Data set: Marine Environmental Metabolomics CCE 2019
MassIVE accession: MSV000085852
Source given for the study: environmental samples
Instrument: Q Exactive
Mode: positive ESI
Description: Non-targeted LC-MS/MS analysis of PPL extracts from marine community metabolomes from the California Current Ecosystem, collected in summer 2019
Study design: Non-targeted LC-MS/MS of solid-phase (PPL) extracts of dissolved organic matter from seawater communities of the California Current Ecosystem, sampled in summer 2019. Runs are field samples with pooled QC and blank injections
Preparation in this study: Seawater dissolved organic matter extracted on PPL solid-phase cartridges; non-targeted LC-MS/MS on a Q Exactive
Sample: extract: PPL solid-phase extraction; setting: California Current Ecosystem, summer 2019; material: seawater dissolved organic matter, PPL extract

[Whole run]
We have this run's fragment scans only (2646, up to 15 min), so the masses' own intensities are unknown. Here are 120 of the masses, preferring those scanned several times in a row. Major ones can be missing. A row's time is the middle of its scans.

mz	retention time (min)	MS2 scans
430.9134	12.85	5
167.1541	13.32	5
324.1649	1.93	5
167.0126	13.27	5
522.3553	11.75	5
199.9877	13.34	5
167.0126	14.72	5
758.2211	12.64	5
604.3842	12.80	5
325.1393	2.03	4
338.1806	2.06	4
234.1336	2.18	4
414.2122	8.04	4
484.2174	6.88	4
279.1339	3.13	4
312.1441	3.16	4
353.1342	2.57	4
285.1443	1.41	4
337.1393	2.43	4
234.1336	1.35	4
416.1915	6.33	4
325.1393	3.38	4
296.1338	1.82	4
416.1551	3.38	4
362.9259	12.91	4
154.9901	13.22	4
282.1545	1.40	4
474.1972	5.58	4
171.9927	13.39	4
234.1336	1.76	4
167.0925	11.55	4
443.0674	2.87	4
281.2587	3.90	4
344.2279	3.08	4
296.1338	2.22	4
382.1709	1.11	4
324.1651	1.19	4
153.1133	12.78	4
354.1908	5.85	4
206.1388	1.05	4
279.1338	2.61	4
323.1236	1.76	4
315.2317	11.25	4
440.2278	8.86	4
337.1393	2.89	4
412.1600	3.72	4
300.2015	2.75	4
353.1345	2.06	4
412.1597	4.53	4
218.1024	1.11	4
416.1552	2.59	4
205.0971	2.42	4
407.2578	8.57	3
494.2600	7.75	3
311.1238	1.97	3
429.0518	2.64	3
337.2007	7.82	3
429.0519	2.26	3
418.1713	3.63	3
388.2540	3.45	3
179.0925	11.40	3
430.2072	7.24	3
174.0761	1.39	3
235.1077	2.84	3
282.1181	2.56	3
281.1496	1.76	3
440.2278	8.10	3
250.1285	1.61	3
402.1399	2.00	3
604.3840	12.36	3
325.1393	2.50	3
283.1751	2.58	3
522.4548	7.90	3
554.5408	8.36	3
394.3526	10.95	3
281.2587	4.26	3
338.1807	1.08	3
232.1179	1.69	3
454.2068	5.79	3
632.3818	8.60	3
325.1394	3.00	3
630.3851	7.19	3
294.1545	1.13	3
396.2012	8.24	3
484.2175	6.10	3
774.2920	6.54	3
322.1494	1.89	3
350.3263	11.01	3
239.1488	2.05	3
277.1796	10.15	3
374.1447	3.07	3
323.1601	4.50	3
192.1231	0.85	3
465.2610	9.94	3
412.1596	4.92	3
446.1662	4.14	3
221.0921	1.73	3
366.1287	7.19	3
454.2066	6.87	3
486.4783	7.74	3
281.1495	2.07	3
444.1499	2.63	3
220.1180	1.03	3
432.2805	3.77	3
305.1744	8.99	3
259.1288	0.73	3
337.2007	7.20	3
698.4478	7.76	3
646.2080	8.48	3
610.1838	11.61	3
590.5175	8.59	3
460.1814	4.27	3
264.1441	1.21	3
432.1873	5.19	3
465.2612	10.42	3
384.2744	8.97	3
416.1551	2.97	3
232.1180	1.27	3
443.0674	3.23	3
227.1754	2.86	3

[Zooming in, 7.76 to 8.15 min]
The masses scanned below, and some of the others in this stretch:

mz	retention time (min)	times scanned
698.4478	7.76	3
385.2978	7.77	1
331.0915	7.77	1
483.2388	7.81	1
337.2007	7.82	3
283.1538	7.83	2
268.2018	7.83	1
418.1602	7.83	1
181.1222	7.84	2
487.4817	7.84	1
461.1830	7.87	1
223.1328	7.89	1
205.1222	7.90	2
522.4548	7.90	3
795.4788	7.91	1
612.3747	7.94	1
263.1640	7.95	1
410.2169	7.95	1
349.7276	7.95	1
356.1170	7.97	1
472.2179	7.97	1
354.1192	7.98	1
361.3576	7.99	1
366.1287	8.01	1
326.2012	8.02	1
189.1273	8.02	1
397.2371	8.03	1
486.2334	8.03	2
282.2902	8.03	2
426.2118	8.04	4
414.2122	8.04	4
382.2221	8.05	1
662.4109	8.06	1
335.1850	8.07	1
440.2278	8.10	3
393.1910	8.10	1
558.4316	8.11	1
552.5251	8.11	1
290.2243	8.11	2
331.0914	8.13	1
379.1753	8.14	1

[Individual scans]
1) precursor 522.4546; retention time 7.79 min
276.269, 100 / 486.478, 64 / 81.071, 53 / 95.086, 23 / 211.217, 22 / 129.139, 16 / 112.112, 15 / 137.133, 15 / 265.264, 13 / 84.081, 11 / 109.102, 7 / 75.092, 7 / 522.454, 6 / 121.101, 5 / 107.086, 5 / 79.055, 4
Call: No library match. No formula scored well. Neutral losses: HCl to 486.478. By mass alone: 137.133 C10H17+, 129.139 C7H17N2+, 112.112 C7H14N+, 95.086 C7H11+, 81.071 C6H9+.

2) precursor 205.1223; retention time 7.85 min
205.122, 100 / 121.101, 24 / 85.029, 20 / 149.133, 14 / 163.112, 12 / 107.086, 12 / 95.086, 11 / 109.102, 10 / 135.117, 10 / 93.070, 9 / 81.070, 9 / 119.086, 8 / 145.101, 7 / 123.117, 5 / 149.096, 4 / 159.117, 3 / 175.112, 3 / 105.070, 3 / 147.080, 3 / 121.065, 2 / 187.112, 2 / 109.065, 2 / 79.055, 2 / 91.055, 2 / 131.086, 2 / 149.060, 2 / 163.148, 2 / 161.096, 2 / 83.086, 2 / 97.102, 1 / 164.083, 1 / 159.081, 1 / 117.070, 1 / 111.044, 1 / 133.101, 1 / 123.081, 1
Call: Ion formula C13H17O2+; adduct and structure open. Confidence 0.99.

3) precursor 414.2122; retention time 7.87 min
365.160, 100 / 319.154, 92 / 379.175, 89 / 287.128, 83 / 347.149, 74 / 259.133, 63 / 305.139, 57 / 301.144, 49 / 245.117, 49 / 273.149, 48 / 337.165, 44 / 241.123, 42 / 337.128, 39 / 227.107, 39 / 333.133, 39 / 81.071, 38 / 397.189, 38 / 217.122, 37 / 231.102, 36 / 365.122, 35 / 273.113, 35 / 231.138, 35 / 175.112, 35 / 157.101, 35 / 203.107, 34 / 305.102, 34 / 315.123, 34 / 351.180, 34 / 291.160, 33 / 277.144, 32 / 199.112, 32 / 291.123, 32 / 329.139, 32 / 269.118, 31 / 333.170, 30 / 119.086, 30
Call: Ion C20H32NO8+, likely [M+NH4]+ of C20H28O8; structure open. Confidence 0.97.

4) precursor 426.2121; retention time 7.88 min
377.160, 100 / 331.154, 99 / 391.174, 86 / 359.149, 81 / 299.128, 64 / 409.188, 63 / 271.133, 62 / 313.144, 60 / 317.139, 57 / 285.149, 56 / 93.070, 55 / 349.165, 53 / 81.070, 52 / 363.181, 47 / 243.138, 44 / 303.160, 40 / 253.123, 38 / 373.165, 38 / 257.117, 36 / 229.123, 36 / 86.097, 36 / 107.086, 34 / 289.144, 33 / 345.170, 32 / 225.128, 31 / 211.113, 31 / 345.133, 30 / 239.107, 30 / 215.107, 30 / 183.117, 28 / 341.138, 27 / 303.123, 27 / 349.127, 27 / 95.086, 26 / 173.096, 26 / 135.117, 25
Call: Ion formula C21H32NO8+; adduct and structure open. Confidence 1.00.

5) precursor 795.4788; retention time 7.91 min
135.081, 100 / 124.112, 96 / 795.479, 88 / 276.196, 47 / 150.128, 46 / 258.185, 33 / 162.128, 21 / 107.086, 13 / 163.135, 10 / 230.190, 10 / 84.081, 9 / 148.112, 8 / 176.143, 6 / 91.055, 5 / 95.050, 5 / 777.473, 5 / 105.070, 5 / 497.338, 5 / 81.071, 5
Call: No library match. No formula scored well. By mass alone: 162.128 C11H16N+, 150.128 C10H16N+, 135.081 C9H11O+, 124.112 C8H14N+, 107.086 C8H11+.

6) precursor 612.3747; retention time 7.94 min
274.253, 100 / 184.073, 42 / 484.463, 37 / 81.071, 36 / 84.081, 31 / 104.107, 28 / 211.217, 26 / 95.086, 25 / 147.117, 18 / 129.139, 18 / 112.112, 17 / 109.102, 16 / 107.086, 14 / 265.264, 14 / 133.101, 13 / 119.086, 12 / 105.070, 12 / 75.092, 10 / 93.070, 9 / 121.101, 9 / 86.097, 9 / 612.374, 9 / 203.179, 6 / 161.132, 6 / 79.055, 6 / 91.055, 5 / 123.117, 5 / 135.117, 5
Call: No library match. No formula scored well. By mass alone: 147.117 C11H15+, 104.107 C5H14NO+, 95.086 C7H11+, 84.081 C5H10N+, 81.071 C6H9+. Commonly read as 104.107 (choline), 84.081 (lysine or pipecolate immonium), though other structures fit.

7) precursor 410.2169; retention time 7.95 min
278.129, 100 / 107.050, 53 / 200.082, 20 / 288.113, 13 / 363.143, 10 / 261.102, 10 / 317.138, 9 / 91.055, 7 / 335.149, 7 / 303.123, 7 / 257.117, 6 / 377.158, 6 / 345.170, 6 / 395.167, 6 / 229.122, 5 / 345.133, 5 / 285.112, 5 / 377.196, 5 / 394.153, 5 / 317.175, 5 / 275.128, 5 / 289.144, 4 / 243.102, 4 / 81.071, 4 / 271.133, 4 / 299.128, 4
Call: Ion formula C21H32NO7+; adduct and structure open. This scan alone may not settle the call.

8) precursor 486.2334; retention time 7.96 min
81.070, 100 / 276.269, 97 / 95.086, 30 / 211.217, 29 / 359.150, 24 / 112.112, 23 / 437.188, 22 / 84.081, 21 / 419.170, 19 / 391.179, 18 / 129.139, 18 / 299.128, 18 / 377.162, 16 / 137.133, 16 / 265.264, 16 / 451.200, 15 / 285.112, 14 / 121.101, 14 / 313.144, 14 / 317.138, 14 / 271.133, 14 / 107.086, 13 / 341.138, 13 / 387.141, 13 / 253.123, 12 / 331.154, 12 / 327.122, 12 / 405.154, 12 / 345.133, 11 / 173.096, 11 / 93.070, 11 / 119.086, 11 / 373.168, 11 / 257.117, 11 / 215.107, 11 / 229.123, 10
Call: Ion formula C23H36NO10+; adduct and structure open. This scan alone may not settle the call. Confidence 0.97.

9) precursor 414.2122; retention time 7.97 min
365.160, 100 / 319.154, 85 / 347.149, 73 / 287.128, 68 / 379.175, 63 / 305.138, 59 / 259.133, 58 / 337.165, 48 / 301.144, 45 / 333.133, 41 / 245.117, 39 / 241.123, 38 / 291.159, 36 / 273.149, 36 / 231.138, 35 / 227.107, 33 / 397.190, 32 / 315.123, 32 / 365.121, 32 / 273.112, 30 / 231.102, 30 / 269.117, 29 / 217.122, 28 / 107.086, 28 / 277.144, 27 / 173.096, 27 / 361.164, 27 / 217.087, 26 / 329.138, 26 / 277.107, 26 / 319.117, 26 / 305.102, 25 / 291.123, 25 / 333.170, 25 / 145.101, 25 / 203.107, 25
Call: Ion C20H32NO8+, likely [M+NH4]+ of C20H28O8; structure open. Confidence 0.97.

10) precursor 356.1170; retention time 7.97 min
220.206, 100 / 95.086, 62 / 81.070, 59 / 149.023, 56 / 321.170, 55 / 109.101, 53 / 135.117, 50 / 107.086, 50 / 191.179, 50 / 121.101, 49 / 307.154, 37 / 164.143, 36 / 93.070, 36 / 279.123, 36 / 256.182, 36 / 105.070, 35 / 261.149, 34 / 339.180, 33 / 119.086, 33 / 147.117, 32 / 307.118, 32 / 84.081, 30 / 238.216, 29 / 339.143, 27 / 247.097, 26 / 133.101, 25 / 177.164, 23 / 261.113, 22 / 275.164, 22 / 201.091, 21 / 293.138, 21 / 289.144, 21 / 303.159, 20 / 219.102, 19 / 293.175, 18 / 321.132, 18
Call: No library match. No formula scored well. By mass alone: 149.023 C8H5O3+, 135.117 C10H15+, 109.101 C8H13+, 95.086 C7H11+, 81.070 C6H9+. Commonly read as 149.023 (phthalate), though other structures fit.

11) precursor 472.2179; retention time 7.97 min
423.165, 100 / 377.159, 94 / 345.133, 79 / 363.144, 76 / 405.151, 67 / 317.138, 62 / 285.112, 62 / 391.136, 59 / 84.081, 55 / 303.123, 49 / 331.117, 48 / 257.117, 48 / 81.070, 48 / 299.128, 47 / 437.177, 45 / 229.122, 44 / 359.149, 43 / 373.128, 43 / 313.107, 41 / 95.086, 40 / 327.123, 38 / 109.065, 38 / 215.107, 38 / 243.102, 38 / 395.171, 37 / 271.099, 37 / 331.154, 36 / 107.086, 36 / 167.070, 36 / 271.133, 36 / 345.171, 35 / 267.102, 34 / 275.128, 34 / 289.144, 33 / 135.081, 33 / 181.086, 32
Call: Ion formula C22H34NO10+; adduct and structure open. Confidence 0.99.

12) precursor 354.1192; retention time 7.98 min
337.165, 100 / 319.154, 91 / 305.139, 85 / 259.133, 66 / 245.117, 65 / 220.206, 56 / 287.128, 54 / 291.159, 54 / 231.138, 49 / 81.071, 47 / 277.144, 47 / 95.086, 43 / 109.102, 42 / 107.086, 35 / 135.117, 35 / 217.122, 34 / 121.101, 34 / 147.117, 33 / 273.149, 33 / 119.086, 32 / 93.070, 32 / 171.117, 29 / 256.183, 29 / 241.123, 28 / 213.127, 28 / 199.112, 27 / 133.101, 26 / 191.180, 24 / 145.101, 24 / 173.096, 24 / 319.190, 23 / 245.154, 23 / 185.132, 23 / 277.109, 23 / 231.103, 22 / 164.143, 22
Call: Reads as calcium adduct ion (CaC12H26O9+). Confidence 0.51.

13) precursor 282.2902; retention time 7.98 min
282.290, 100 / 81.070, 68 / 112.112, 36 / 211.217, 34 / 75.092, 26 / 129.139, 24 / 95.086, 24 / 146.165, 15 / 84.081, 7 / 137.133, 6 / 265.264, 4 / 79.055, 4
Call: Ion C17H36N3+, likely [M+H]+ of C17H35N3; structure open. Confidence 0.99.
Candidates for C17H35N3 [M+H]+, with the chance of each: CC(C)=CCCC(C)=CCNCCCNCCCCN (in silico), p=8%; CC(C)=CCCC(C)=CCNCCCCNCCCN (in silico), p=6%; none of these, p=86%

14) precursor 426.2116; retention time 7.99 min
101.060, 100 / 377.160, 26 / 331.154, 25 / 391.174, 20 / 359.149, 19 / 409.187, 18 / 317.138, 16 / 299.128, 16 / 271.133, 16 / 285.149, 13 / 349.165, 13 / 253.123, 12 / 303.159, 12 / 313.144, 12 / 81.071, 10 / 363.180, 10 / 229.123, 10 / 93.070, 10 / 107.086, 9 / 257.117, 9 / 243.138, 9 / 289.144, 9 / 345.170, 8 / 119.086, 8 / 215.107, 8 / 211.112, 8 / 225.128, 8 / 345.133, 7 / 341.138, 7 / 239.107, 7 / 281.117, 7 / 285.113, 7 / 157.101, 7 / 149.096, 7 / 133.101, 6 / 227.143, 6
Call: Ion C21H32NO8+, likely [M+NH4]+ of C21H28O8; structure open. Confidence 0.89.

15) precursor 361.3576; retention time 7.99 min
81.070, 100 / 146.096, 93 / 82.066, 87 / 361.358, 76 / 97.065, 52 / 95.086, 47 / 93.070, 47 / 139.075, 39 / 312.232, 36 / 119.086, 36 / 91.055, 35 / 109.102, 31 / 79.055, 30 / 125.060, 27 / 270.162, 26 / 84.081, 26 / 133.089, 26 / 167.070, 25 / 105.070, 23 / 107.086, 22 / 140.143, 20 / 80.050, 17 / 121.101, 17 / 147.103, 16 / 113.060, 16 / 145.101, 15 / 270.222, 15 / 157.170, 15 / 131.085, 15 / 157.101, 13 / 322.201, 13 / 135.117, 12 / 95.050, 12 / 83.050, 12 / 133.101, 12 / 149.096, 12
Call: Ion C24H45N2+, likely [M+H]+ of C24H44N2; structure open. This scan alone may not settle the call. Confidence 0.91.
Candidates for C24H44N2 [M+H]+, with the chance of each: CC(C)=CCCC(C)=CCCC(C)=CCN(CC=C(C)C)CCCCN (in silico), p=19%; none of these, p=81%

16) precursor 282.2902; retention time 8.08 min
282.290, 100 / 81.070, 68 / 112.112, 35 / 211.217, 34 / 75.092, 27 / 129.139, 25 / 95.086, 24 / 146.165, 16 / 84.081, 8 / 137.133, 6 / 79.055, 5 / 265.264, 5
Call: Ion C17H36N3+, likely [M+H]+ of C17H35N3; structure open. Confidence 0.99.
Candidates for C17H35N3 [M+H]+, with the chance of each: CC(C)=CCCC(C)=CCNCCCNCCCCN (in silico), p=8%; CC(C)=CCCC(C)=CCNCCCCNCCCN (in silico), p=6%; none of these, p=86%

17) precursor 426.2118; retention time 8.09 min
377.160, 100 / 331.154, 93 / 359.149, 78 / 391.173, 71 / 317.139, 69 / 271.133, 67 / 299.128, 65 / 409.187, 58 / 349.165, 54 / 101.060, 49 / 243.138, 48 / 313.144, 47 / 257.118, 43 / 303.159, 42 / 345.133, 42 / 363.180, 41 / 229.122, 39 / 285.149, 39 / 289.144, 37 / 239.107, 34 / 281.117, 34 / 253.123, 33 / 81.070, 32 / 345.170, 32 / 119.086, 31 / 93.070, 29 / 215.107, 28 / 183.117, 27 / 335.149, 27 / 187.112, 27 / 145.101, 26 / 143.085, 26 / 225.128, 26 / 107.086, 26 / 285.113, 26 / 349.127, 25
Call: Ion formula C21H32NO8+; adduct and structure open. Confidence 1.00.

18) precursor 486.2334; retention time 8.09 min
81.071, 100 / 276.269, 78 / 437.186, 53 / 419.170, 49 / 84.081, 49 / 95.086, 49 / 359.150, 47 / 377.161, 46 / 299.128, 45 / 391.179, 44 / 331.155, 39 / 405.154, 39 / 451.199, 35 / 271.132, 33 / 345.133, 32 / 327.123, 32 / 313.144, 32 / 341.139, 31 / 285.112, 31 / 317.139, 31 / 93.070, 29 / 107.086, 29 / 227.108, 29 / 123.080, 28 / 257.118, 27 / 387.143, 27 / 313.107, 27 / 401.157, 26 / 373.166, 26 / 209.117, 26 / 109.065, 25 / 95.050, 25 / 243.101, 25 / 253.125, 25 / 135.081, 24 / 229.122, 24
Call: Ion formula C23H36NO10+; adduct and structure open. Confidence 0.99.

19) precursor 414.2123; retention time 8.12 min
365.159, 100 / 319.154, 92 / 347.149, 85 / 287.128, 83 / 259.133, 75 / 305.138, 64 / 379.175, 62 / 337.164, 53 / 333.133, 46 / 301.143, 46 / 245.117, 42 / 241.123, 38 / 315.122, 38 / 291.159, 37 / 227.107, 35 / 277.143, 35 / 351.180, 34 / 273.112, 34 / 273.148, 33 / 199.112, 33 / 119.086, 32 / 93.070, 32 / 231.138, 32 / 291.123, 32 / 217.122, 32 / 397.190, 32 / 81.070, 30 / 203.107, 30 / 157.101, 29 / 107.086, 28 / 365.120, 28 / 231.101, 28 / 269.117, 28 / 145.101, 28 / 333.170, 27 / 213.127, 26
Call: Ion C20H32NO8+, likely [M+NH4]+ of C20H28O8; structure open. Confidence 0.98.

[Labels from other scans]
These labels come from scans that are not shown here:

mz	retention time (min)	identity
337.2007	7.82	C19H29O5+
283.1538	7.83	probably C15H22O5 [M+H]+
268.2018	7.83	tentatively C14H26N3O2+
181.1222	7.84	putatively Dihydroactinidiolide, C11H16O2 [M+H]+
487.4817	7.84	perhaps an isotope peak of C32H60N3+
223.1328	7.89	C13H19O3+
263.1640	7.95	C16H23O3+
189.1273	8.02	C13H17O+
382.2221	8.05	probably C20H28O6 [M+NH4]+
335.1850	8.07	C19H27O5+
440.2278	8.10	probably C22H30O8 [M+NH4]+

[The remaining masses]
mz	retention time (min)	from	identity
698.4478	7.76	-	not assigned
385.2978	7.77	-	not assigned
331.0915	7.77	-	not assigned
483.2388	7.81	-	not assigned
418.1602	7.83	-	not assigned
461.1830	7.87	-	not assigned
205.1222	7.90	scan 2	C13H17O2+
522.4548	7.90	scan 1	not assigned
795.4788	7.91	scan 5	not assigned
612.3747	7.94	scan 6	not assigned
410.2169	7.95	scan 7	probably C21H32NO7+
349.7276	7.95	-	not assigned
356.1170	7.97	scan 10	not assigned
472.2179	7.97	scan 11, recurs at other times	C22H34NO10+ (perhaps background, or a peak's tail)
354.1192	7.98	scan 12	probably a calcium adduct ion
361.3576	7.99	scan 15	probably C24H44N2 [M+H]+
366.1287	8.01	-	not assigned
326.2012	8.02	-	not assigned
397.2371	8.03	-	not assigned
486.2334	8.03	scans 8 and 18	probably C23H36NO10+
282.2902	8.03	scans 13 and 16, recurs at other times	probably C17H35N3 [M+H]+ (perhaps background, or a peak's tail)
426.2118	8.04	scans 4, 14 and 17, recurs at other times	probably C21H28O8 [M+NH4]+ (perhaps background, or a peak's tail)
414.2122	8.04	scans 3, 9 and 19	probably C20H28O8 [M+NH4]+
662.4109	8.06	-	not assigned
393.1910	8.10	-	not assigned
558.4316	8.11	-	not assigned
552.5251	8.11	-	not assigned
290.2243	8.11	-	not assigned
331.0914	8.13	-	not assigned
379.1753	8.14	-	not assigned